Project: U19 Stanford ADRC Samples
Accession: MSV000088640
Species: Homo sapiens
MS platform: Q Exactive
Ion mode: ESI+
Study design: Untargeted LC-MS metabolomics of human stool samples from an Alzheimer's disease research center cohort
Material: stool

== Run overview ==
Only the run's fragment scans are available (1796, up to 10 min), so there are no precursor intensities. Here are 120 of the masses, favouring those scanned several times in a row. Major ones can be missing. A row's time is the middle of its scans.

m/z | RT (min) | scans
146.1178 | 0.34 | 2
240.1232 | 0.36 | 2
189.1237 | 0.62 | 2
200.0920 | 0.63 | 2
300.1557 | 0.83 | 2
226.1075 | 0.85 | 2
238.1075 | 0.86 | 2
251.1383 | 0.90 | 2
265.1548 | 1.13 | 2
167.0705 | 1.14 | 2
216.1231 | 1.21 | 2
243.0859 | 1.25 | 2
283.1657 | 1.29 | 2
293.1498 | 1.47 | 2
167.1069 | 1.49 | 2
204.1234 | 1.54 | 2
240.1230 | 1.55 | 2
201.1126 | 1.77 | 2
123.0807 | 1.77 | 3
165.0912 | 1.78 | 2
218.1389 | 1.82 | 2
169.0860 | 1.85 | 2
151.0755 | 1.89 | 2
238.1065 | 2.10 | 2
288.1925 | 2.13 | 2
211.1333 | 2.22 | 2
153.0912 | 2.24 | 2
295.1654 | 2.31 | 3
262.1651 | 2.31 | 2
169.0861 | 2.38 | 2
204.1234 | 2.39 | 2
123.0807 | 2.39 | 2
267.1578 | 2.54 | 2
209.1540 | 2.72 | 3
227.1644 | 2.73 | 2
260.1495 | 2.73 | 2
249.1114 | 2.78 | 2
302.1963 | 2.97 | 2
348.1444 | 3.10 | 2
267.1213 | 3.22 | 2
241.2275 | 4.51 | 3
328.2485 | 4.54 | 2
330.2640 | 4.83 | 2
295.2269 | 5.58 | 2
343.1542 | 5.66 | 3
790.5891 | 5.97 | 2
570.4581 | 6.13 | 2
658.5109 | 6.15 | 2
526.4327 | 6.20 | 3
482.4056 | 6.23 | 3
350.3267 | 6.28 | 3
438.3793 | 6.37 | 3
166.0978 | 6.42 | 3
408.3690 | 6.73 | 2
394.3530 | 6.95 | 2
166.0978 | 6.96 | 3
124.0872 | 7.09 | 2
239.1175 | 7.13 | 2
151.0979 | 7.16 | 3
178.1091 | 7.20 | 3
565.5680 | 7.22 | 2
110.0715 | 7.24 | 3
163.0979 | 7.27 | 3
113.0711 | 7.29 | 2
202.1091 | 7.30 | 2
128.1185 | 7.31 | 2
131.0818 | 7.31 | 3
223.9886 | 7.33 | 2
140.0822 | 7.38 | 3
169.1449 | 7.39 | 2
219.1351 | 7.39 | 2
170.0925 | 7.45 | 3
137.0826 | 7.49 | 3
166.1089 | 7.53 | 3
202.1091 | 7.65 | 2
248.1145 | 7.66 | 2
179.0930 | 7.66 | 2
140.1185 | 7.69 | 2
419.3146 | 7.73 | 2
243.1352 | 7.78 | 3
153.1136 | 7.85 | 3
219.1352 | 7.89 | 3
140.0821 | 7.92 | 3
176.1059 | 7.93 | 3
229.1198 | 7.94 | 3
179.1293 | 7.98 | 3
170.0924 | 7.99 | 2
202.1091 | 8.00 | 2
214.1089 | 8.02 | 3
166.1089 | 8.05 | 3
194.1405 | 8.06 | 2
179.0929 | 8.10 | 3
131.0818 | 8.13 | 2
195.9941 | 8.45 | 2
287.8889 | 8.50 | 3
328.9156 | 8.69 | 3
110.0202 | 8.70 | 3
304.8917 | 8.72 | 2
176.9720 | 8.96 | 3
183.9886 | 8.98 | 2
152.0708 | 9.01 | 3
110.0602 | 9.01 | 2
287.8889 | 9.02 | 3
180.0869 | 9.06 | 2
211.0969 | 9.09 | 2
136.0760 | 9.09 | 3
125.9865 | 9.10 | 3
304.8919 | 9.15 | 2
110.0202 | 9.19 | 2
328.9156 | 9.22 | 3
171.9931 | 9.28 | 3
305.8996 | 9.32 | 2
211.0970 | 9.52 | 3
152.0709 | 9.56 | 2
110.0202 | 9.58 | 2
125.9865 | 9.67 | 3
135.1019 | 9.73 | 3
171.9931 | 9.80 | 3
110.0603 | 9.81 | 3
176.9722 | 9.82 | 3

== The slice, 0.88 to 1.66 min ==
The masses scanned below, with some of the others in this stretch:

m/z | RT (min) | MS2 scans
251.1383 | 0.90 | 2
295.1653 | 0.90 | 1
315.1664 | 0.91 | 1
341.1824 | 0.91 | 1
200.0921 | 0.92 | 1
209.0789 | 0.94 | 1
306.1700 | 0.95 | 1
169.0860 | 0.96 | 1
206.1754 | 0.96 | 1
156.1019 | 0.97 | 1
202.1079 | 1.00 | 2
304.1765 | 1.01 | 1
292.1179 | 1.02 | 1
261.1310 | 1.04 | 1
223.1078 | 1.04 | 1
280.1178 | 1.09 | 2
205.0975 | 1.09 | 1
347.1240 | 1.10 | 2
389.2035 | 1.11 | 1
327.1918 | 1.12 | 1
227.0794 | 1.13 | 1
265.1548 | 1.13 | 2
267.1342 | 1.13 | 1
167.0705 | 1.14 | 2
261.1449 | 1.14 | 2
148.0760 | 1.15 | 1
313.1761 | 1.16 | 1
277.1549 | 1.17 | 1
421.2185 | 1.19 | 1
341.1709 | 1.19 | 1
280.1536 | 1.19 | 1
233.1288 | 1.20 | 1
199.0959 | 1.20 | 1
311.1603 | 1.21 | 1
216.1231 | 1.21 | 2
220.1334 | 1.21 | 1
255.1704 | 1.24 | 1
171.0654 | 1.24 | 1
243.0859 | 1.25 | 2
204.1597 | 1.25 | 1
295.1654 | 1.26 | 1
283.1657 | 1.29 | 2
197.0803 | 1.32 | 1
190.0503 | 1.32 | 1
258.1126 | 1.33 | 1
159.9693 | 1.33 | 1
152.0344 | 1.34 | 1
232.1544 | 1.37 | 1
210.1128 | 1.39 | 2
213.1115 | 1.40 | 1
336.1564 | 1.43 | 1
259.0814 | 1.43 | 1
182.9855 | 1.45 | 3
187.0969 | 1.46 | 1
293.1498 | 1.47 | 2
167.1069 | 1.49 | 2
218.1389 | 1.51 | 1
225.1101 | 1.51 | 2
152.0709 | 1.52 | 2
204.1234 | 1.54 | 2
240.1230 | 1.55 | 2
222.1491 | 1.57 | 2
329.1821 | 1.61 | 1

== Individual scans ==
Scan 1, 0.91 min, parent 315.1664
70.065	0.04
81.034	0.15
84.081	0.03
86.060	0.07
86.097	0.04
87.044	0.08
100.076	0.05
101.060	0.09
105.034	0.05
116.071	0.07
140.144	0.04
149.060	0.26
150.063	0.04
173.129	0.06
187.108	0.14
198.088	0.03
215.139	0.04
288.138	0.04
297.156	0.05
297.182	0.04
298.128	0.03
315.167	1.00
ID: Best ion formula, uncertain: C13H23N4O5+. (p = 0.60).
Peak formulas, by exact mass: m/z 315.167 C13H23N4O5+ precursor; m/z 297.156 C13H21N4O4+ (H2O lost); m/z 215.139 C10H19N2O3+; m/z 198.088 C8H12N3O3+; m/z 187.108 C8H15N2O3+; m/z 173.129 C8H17N2O2+; m/z 149.060 C9H9O2+; m/z 140.144 C9H18N+; m/z 116.071 C5H10NO2+; m/z 105.034 C7H5O+; m/z 101.060 C5H9O2+; m/z 100.076 C5H10NO+; m/z 87.044 C4H7O2+; m/z 86.097 C5H12N+; m/z 86.060 C4H8NO+; m/z 84.081 C5H10N+; m/z 81.034 C5H5O+; m/z 70.065 C4H8N+

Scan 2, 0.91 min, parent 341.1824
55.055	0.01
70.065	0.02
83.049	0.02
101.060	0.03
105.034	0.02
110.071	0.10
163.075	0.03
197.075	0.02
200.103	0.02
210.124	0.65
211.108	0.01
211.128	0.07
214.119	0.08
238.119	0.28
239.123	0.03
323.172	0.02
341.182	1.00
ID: Best ion formula, uncertain: C15H25N4O5+. (p = 0.66).
Peak formulas, by exact mass: m/z 341.182 C15H25N4O5+ precursor; m/z 238.119 C11H16N3O3+; m/z 214.119 C9H16N3O3+; m/z 210.124 C10H16N3O2+; m/z 163.075 C10H11O2+; m/z 110.071 C5H8N3+

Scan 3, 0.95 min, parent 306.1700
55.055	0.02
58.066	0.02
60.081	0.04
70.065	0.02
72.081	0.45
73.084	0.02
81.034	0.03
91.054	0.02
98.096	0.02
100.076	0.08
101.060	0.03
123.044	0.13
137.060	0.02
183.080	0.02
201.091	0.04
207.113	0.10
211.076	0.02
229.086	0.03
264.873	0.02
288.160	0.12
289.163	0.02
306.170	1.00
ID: Best ion formula, uncertain: C17H24NO4+. (p = 0.87).
Peak formulas, by exact mass: m/z 306.170 C17H24NO4+ precursor; m/z 288.160 C17H22NO3+ (H2O lost); m/z 229.086 C14H13O3+; m/z 201.091 C13H13O2+; m/z 137.060 C8H9O2+; m/z 123.044 C7H7O2+; m/z 101.060 C5H9O2+; m/z 100.076 C5H10NO+; m/z 98.096 C6H12N+; m/z 91.054 C7H7+; m/z 81.034 C5H5O+; m/z 72.081 C4H10N+; m/z 60.081 C3H10N+; m/z 58.066 C3H8N+; m/z 55.055 C4H7+

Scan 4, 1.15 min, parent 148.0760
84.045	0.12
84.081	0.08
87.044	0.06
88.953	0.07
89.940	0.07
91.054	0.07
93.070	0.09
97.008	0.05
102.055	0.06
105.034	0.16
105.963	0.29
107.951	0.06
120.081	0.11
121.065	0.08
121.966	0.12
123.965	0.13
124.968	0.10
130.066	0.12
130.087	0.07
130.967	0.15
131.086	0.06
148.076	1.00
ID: Best ion formula, uncertain: C9H10NO+.

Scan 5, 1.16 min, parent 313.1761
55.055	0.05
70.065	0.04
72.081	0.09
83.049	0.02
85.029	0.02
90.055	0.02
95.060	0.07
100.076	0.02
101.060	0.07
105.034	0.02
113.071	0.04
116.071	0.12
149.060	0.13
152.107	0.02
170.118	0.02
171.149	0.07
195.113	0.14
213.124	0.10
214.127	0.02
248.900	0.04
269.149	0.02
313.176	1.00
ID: Best ion formula, uncertain: C15H25N2O5+. (p = 0.64).
Peak formulas, by exact mass: m/z 313.176 C15H25N2O5+ precursor; m/z 269.149 C13H21N2O4+ (C2H4O lost); m/z 213.124 C10H17N2O3+; m/z 195.113 C10H15N2O2+; m/z 171.149 C9H19N2O+; m/z 170.118 C9H16NO2+; m/z 152.107 C9H14NO+; m/z 149.060 C9H9O2+; m/z 116.071 C5H10NO2+; m/z 113.071 C5H9N2O+; m/z 105.034 C7H5O+; m/z 101.060 C5H9O2+; m/z 100.076 C5H10NO+; m/z 95.060 C5H7N2+; m/z 90.055 C3H8NO2+; m/z 85.029 C4H5O2+; m/z 83.049 C5H7O+; m/z 72.081 C4H10N+; m/z 70.065 C4H8N+; m/z 55.055 C4H7+

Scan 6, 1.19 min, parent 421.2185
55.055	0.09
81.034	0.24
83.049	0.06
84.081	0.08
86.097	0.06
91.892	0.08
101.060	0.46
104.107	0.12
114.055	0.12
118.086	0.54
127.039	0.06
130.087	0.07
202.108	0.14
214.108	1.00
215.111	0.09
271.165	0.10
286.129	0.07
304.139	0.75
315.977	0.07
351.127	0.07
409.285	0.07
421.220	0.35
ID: Formula candidates: C18H33N2O9+ 0.60. Assuming C18H33N2O9+: peaks explained: 304.139 C13H22NO7+, 286.129 C13H20NO6+, 271.165 C13H23N2O4+, 214.108 C10H16NO4+, 202.108 C9H16NO4+, 130.087 C6H12NO2+, 127.039 C6H7O3+, 118.086 C5H12NO2+, 114.055 C5H8NO2+, 104.107 C5H14NO+, 101.060 C5H9O2+, 86.097 C5H12N+, 84.081 C5H10N+, 83.049 C5H7O+, 81.034 C5H5O+, 55.055 C4H7+. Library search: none.

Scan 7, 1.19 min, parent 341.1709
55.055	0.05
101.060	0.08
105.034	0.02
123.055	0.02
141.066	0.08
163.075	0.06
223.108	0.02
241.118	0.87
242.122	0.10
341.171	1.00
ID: Best ion formula, uncertain: C16H25N2O6+. Another ion of the same compound would help confirm this. (p = 0.73).
Peak formulas, by exact mass: m/z 341.171 C16H25N2O6+ precursor; m/z 241.118 C11H17N2O4+; m/z 163.075 C10H11O2+; m/z 141.066 C6H9N2O2+; m/z 101.060 C5H9O2+; m/z 55.055 C4H7+

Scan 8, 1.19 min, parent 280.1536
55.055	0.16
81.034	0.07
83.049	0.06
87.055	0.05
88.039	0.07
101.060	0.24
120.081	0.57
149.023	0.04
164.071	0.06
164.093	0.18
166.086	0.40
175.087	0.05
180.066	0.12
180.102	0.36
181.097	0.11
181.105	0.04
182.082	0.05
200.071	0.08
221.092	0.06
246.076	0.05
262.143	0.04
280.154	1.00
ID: Best ion formula, uncertain: C15H22NO4+. (p = 0.70).
Peak formulas, by exact mass: m/z 280.154 C15H22NO4+ precursor; m/z 262.143 C15H20NO3+ (H2O lost); m/z 200.071 C12H10NO2+; m/z 182.082 C9H12NO3+ (C6H10O lost); m/z 180.102 C10H14NO2+; m/z 180.066 C9H10NO3+; m/z 166.086 C9H12NO2+; m/z 164.071 C9H10NO2+; m/z 149.023 C8H5O3+; m/z 120.081 C8H10N+; m/z 101.060 C5H9O2+; m/z 88.039 C3H6NO2+; m/z 83.049 C5H7O+; m/z 81.034 C5H5O+; m/z 55.055 C4H7+

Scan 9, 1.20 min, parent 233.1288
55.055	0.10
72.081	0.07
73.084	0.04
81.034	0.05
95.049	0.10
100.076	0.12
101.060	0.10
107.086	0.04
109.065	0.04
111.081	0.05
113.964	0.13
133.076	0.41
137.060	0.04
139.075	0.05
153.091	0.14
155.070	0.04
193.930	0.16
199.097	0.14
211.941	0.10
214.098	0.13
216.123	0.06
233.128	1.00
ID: Best ion formula, uncertain: C13H17N2O2+. (p = 0.69).
Peak formulas, by exact mass: m/z 233.128 C13H17N2O2+ precursor; m/z 153.091 C9H13O2+ (C4H4N2 lost); m/z 139.075 C8H11O2+ (C5H6N2 lost); m/z 137.060 C8H9O2+ (C5H8N2 lost); m/z 133.076 C8H9N2+; m/z 111.081 C7H11O+; m/z 109.065 C7H9O+; m/z 107.086 C8H11+; m/z 101.060 C5H9O2+; m/z 100.076 C5H10NO+; m/z 95.049 C6H7O+; m/z 81.034 C5H5O+; m/z 72.081 C4H10N+; m/z 55.055 C4H7+

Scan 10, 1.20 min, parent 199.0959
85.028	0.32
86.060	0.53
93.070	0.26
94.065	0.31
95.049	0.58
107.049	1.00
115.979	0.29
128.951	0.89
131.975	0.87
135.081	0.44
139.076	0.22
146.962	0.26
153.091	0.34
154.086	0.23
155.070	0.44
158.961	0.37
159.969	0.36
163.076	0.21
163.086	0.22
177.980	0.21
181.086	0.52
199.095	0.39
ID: Composition C10H15O4+; not identified further. A better scan would help confirm this. (p = 0.92).
Peak formulas, by exact mass: m/z 199.095 C10H15O4+ precursor; m/z 181.086 C10H13O3+ (H2O lost); m/z 163.076 C10H11O2+ (2 H2O lost); m/z 155.070 C8H11O3+ (C2H4O lost); m/z 153.091 C9H13O2+ (CH2O2 lost); m/z 139.076 C8H11O2+ (C2H4O2 lost); m/z 135.081 C9H11O+ (CH2O2 + H2O lost); m/z 107.049 C7H7O+ (C3H8O3 lost); m/z 95.049 C6H7O+; m/z 93.070 C7H9+; m/z 85.028 C4H5O2+

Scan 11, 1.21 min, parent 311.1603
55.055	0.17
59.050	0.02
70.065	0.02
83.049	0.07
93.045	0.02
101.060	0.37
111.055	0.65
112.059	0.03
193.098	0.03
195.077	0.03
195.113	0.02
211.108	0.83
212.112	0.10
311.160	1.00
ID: Composition C15H23N2O5+; not identified further. (p = 0.94). Class: Carboxylic acids and derivatives. A better scan would help confirm this.
Peak formulas, by exact mass: m/z 311.160 C15H23N2O5+ precursor; m/z 211.108 C10H15N2O3+; m/z 193.098 C10H13N2O2+; m/z 111.055 C5H7N2O+; m/z 101.060 C5H9O2+; m/z 83.049 C5H7O+; m/z 55.055 C4H7+

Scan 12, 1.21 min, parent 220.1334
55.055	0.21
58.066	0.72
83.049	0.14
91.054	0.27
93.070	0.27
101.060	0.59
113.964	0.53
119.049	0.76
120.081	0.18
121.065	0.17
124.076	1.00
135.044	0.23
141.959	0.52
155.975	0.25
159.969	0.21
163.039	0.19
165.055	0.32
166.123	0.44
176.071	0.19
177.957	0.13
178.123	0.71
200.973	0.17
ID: Best ion formula, uncertain: C13H18NO2+. (p = 0.88).
Peak formulas, by exact mass: m/z 178.123 C11H16NO+ (C2H2O lost); m/z 176.071 C10H10NO2+ (C3H8 lost); m/z 166.123 C10H16NO+ (C3H2O lost); m/z 135.044 C8H7O2+ (C5H11N lost); m/z 124.076 C7H10NO+ (C6H8O lost); m/z 121.065 C8H9O+ (C5H9NO lost); m/z 120.081 C8H10N+; m/z 119.049 C8H7O+; m/z 101.060 C5H9O2+; m/z 93.070 C7H9+; m/z 91.054 C7H7+; m/z 83.049 C5H7O+; m/z 58.066 C3H8N+; m/z 55.055 C4H7+

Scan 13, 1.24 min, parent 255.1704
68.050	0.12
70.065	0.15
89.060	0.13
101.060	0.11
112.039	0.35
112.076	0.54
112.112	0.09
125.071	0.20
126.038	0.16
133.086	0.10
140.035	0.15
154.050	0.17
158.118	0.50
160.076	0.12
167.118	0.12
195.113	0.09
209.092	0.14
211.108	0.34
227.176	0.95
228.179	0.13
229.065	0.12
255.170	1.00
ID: Best ion formula, uncertain: C13H23N2O3+. (p = 0.63).
Peak formulas, by exact mass: m/z 255.170 C13H23N2O3+ precursor; m/z 227.176 C12H23N2O2+ (CO lost); m/z 211.108 C10H15N2O3+ (C3H8 lost); m/z 195.113 C10H15N2O2+ (C3H8O lost); m/z 167.118 C9H15N2O+ (C4H8O2 lost); m/z 160.076 C10H10NO+; m/z 158.118 C8H16NO2+ (C5H7NO lost); m/z 154.050 C7H8NO3+; m/z 140.035 C6H6NO3+; m/z 125.071 C6H9N2O+; m/z 112.112 C7H14N+; m/z 112.076 C6H10NO+; m/z 112.039 C5H6NO2+; m/z 101.060 C5H9O2+; m/z 70.065 C4H8N+; m/z 68.050 C4H6N+

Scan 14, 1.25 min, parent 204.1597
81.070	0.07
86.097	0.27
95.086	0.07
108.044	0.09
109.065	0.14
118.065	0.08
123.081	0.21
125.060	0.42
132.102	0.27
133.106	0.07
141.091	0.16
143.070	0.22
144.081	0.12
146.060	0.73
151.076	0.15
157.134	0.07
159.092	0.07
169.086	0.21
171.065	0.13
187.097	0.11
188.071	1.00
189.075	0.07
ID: Best ion formula, uncertain: C10H22NO3+. The call may need more than this one scan. Much of the strong signal is not assigned to this ion.

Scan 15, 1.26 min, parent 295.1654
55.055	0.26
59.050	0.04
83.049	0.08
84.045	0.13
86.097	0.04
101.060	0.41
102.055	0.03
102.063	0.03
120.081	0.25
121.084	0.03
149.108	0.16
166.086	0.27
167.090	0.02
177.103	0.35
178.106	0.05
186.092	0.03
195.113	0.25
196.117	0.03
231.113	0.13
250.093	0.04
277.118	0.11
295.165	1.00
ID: Likely formula C15H22N2O4 ([M+H]+, ion C15H23N2O4+). A better scan would help confirm this. (p = 0.88).
Candidates for C15H22N2O4 [M+H]+, with the chance of each: Ile-Tyr, CCC(C)C(N)C(=O)NC(Cc1ccc(O)cc1)C(=O)O 0.06; H-Leu-Tyr-OH, CC(C)CC(N)C(=O)NC(Cc1ccc(O)cc1)C(=O)O 0.04; not listed 0.90
Peak formulas, by exact mass: m/z 295.165 C15H23N2O4+ precursor; m/z 231.113 C13H15N2O2+; m/z 195.113 C10H15N2O2+; m/z 186.092 C12H12NO+; m/z 177.103 C10H13N2O+; m/z 166.086 C9H12NO2+; m/z 149.108 C9H13N2+; m/z 120.081 C8H10N+; m/z 102.055 C4H8NO2+; m/z 101.060 C5H9O2+; m/z 86.097 C5H12N+; m/z 84.045 C4H6NO+; m/z 83.049 C5H7O+; m/z 59.050 C3H7O+; m/z 55.055 C4H7+

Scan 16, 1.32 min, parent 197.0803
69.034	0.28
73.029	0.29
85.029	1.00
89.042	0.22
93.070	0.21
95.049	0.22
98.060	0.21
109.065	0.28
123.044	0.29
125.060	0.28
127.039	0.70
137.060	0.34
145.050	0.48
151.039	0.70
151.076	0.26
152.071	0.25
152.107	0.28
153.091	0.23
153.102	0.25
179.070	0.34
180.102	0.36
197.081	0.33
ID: Mass differences fit H2O to 179.070, CH2O2 to 151.076, C2H6O to 151.039, C2H4O2 to 137.060. Fragments with one fitting formula: 153.091 C9H13O2+, 152.071 C8H10NO2+, 151.076 C9H11O2+, 145.050 C6H9O4+, 127.039 C6H7O3+, 125.060 C7H9O2+, 123.044 C7H7O2+, 109.065 C7H9O+, 95.049 C6H7O+, 93.070 C7H9+, 85.029 C4H5O2+, 73.029 C3H5O2+, 69.034 C4H5O+. No formula scored well. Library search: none.

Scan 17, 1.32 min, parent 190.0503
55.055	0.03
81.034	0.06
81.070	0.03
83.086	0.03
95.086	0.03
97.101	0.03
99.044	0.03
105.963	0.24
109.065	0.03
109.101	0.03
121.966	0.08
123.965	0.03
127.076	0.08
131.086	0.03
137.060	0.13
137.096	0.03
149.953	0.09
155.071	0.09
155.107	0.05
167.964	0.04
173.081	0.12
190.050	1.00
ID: Best ion formula, uncertain: C10H8NO3+. Another ion of the same compound would help confirm this.

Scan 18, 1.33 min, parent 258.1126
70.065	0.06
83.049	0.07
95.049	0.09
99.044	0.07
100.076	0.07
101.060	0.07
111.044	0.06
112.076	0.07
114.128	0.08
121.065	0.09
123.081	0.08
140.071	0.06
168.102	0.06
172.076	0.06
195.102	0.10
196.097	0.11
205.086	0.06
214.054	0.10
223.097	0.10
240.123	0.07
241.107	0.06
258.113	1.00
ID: Likely formula C15H15NO3 ([M+H]+, ion C15H16NO3+). (p = 0.77).
Peak formulas, by exact mass: m/z 258.113 C15H16NO3+ precursor; m/z 205.086 C12H13O3+ (C3H3N lost); m/z 172.076 C11H10NO+ (C4H6O2 lost); m/z 140.071 C7H10NO2+; m/z 123.081 C8H11O+; m/z 121.065 C8H9O+; m/z 112.076 C6H10NO+; m/z 111.044 C6H7O2+; m/z 101.060 C5H9O2+; m/z 100.076 C5H10NO+; m/z 99.044 C5H7O2+; m/z 95.049 C6H7O+; m/z 83.049 C5H7O+; m/z 70.065 C4H8N+

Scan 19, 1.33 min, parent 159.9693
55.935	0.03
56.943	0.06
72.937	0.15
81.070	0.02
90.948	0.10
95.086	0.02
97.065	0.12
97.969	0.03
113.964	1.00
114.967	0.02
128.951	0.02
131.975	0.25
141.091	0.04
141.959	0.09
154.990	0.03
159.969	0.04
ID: Reads as inorganic or metal-containing ion. (p = 0.80)

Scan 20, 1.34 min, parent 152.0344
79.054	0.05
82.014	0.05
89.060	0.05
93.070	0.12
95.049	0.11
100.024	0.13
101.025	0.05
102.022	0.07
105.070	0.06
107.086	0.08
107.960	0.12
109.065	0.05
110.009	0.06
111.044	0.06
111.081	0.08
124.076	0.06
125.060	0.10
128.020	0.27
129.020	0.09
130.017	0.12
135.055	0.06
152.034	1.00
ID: Fragments with one fitting formula: 89.060 C4H9O2+. Often a marker: 89.060 (polyethylene glycol unit); isomers are possible. No formula scored well. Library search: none.

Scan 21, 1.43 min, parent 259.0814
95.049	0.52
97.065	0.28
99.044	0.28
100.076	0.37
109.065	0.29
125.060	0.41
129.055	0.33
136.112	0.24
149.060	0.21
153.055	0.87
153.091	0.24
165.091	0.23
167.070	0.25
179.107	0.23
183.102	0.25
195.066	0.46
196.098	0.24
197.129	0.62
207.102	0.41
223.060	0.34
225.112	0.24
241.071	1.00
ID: Likely formula C11H14O7 ([M+H]+, ion C11H15O7+). (p = 0.73).
Candidates for C11H14O7 [M+H]+, with the chance of each: CC1C(=O)OC(=O)C1CC(C)(CC(=O)O)C(=O)O 0.19; CC1C(=O)OC2(C(=O)OC3C(O)COC32O)C1C 0.06; 3,6,9-trioxoundecanedioic acid, O=C(O)CC(=O)CCC(=O)CCC(=O)CC(=O)O 0.06; not listed 0.69
Peak formulas, by exact mass: m/z 241.071 C11H13O6+ (H2O lost); m/z 223.060 C11H11O5+ (2 H2O lost); m/z 195.066 C10H11O4+ (CH2O2 + H2O lost); m/z 167.070 C9H11O3+ (C2H4O4 lost); m/z 153.091 C9H13O2+; m/z 153.055 C8H9O3+; m/z 149.060 C9H9O2+; m/z 129.055 C6H9O3+; m/z 125.060 C7H9O2+; m/z 109.065 C7H9O+; m/z 99.044 C5H7O2+; m/z 97.065 C6H9O+; m/z 95.049 C6H7O+

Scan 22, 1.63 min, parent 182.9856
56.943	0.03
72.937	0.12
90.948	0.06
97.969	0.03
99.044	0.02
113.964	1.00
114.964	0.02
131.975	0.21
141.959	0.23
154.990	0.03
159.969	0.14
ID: Reads as inorganic or metal-containing ion. (p = 0.80)

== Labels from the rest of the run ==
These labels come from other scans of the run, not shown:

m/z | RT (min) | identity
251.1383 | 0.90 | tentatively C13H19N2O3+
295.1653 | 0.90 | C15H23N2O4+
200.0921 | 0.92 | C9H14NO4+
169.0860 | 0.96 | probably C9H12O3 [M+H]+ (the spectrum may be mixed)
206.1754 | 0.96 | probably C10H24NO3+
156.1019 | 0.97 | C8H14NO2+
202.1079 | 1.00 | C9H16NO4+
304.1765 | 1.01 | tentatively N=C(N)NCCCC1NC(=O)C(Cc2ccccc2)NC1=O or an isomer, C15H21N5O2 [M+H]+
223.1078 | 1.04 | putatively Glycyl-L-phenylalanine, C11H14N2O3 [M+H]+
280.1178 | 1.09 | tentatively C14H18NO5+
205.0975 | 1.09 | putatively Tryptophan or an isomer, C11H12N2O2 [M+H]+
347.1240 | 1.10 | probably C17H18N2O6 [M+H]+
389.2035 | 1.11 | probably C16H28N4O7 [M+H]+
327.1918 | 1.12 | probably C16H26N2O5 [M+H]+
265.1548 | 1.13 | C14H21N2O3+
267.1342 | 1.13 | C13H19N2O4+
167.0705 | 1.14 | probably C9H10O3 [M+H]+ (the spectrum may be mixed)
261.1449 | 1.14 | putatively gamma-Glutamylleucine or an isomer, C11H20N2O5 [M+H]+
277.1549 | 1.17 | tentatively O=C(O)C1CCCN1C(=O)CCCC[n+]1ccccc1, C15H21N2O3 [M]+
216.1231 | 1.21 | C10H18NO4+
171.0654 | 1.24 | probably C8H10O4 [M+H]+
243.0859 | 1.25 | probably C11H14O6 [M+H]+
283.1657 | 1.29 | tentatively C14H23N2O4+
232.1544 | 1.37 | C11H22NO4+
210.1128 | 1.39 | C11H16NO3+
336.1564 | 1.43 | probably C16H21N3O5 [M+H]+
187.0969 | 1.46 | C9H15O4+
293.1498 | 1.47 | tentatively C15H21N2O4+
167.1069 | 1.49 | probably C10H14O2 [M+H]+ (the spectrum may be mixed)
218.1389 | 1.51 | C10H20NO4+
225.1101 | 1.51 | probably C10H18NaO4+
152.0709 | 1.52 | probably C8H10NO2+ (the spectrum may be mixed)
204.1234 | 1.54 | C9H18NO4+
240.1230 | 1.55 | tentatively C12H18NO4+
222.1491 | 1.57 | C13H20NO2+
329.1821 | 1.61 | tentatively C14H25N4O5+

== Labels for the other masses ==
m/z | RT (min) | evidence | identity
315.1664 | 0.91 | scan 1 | tentatively C13H23N4O5+
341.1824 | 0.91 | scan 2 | tentatively C15H25N4O5+
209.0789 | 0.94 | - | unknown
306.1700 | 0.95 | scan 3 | tentatively C17H24NO4+
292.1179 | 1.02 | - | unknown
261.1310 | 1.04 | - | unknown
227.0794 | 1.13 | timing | probably [M+Na]+ of the molecule that gives 205.0975 (putatively Tryptophan or an isomer)
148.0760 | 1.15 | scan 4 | tentatively C9H10NO+
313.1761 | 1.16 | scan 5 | tentatively C15H25N2O5+
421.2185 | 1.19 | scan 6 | unknown
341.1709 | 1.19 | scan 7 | tentatively C16H25N2O6+
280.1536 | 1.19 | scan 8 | tentatively C15H22NO4+
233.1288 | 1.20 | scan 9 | tentatively C13H17N2O2+
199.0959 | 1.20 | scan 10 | probably C10H15O4+
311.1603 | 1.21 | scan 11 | probably C15H23N2O5+
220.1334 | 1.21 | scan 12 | tentatively C13H18NO2+
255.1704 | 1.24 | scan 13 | tentatively C13H23N2O3+
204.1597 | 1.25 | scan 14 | tentatively C10H22NO3+ (the spectrum may be mixed)
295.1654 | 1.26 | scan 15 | probably C15H22N2O4 [M+H]+
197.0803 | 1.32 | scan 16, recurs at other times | unknown (perhaps background, or a peak's tail)
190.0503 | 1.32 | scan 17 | tentatively C10H8NO3+
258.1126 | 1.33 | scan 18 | probably C15H15NO3 [M+H]+
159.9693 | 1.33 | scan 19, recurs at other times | probably an inorganic or metal-containing ion (perhaps background, or a peak's tail)
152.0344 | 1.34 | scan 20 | unknown
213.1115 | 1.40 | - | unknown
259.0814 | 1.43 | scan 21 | probably C11H14O7 [M+H]+
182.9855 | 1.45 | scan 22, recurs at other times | probably an inorganic or metal-containing ion (perhaps background, or a peak's tail)

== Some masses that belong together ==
- At 1.09 min, 2 masses probably come from one molecule, putatively Tryptophan or an isomer (C11H12N2O2): 205.0975 [M+H]+ and 227.0794 [M+Na]+.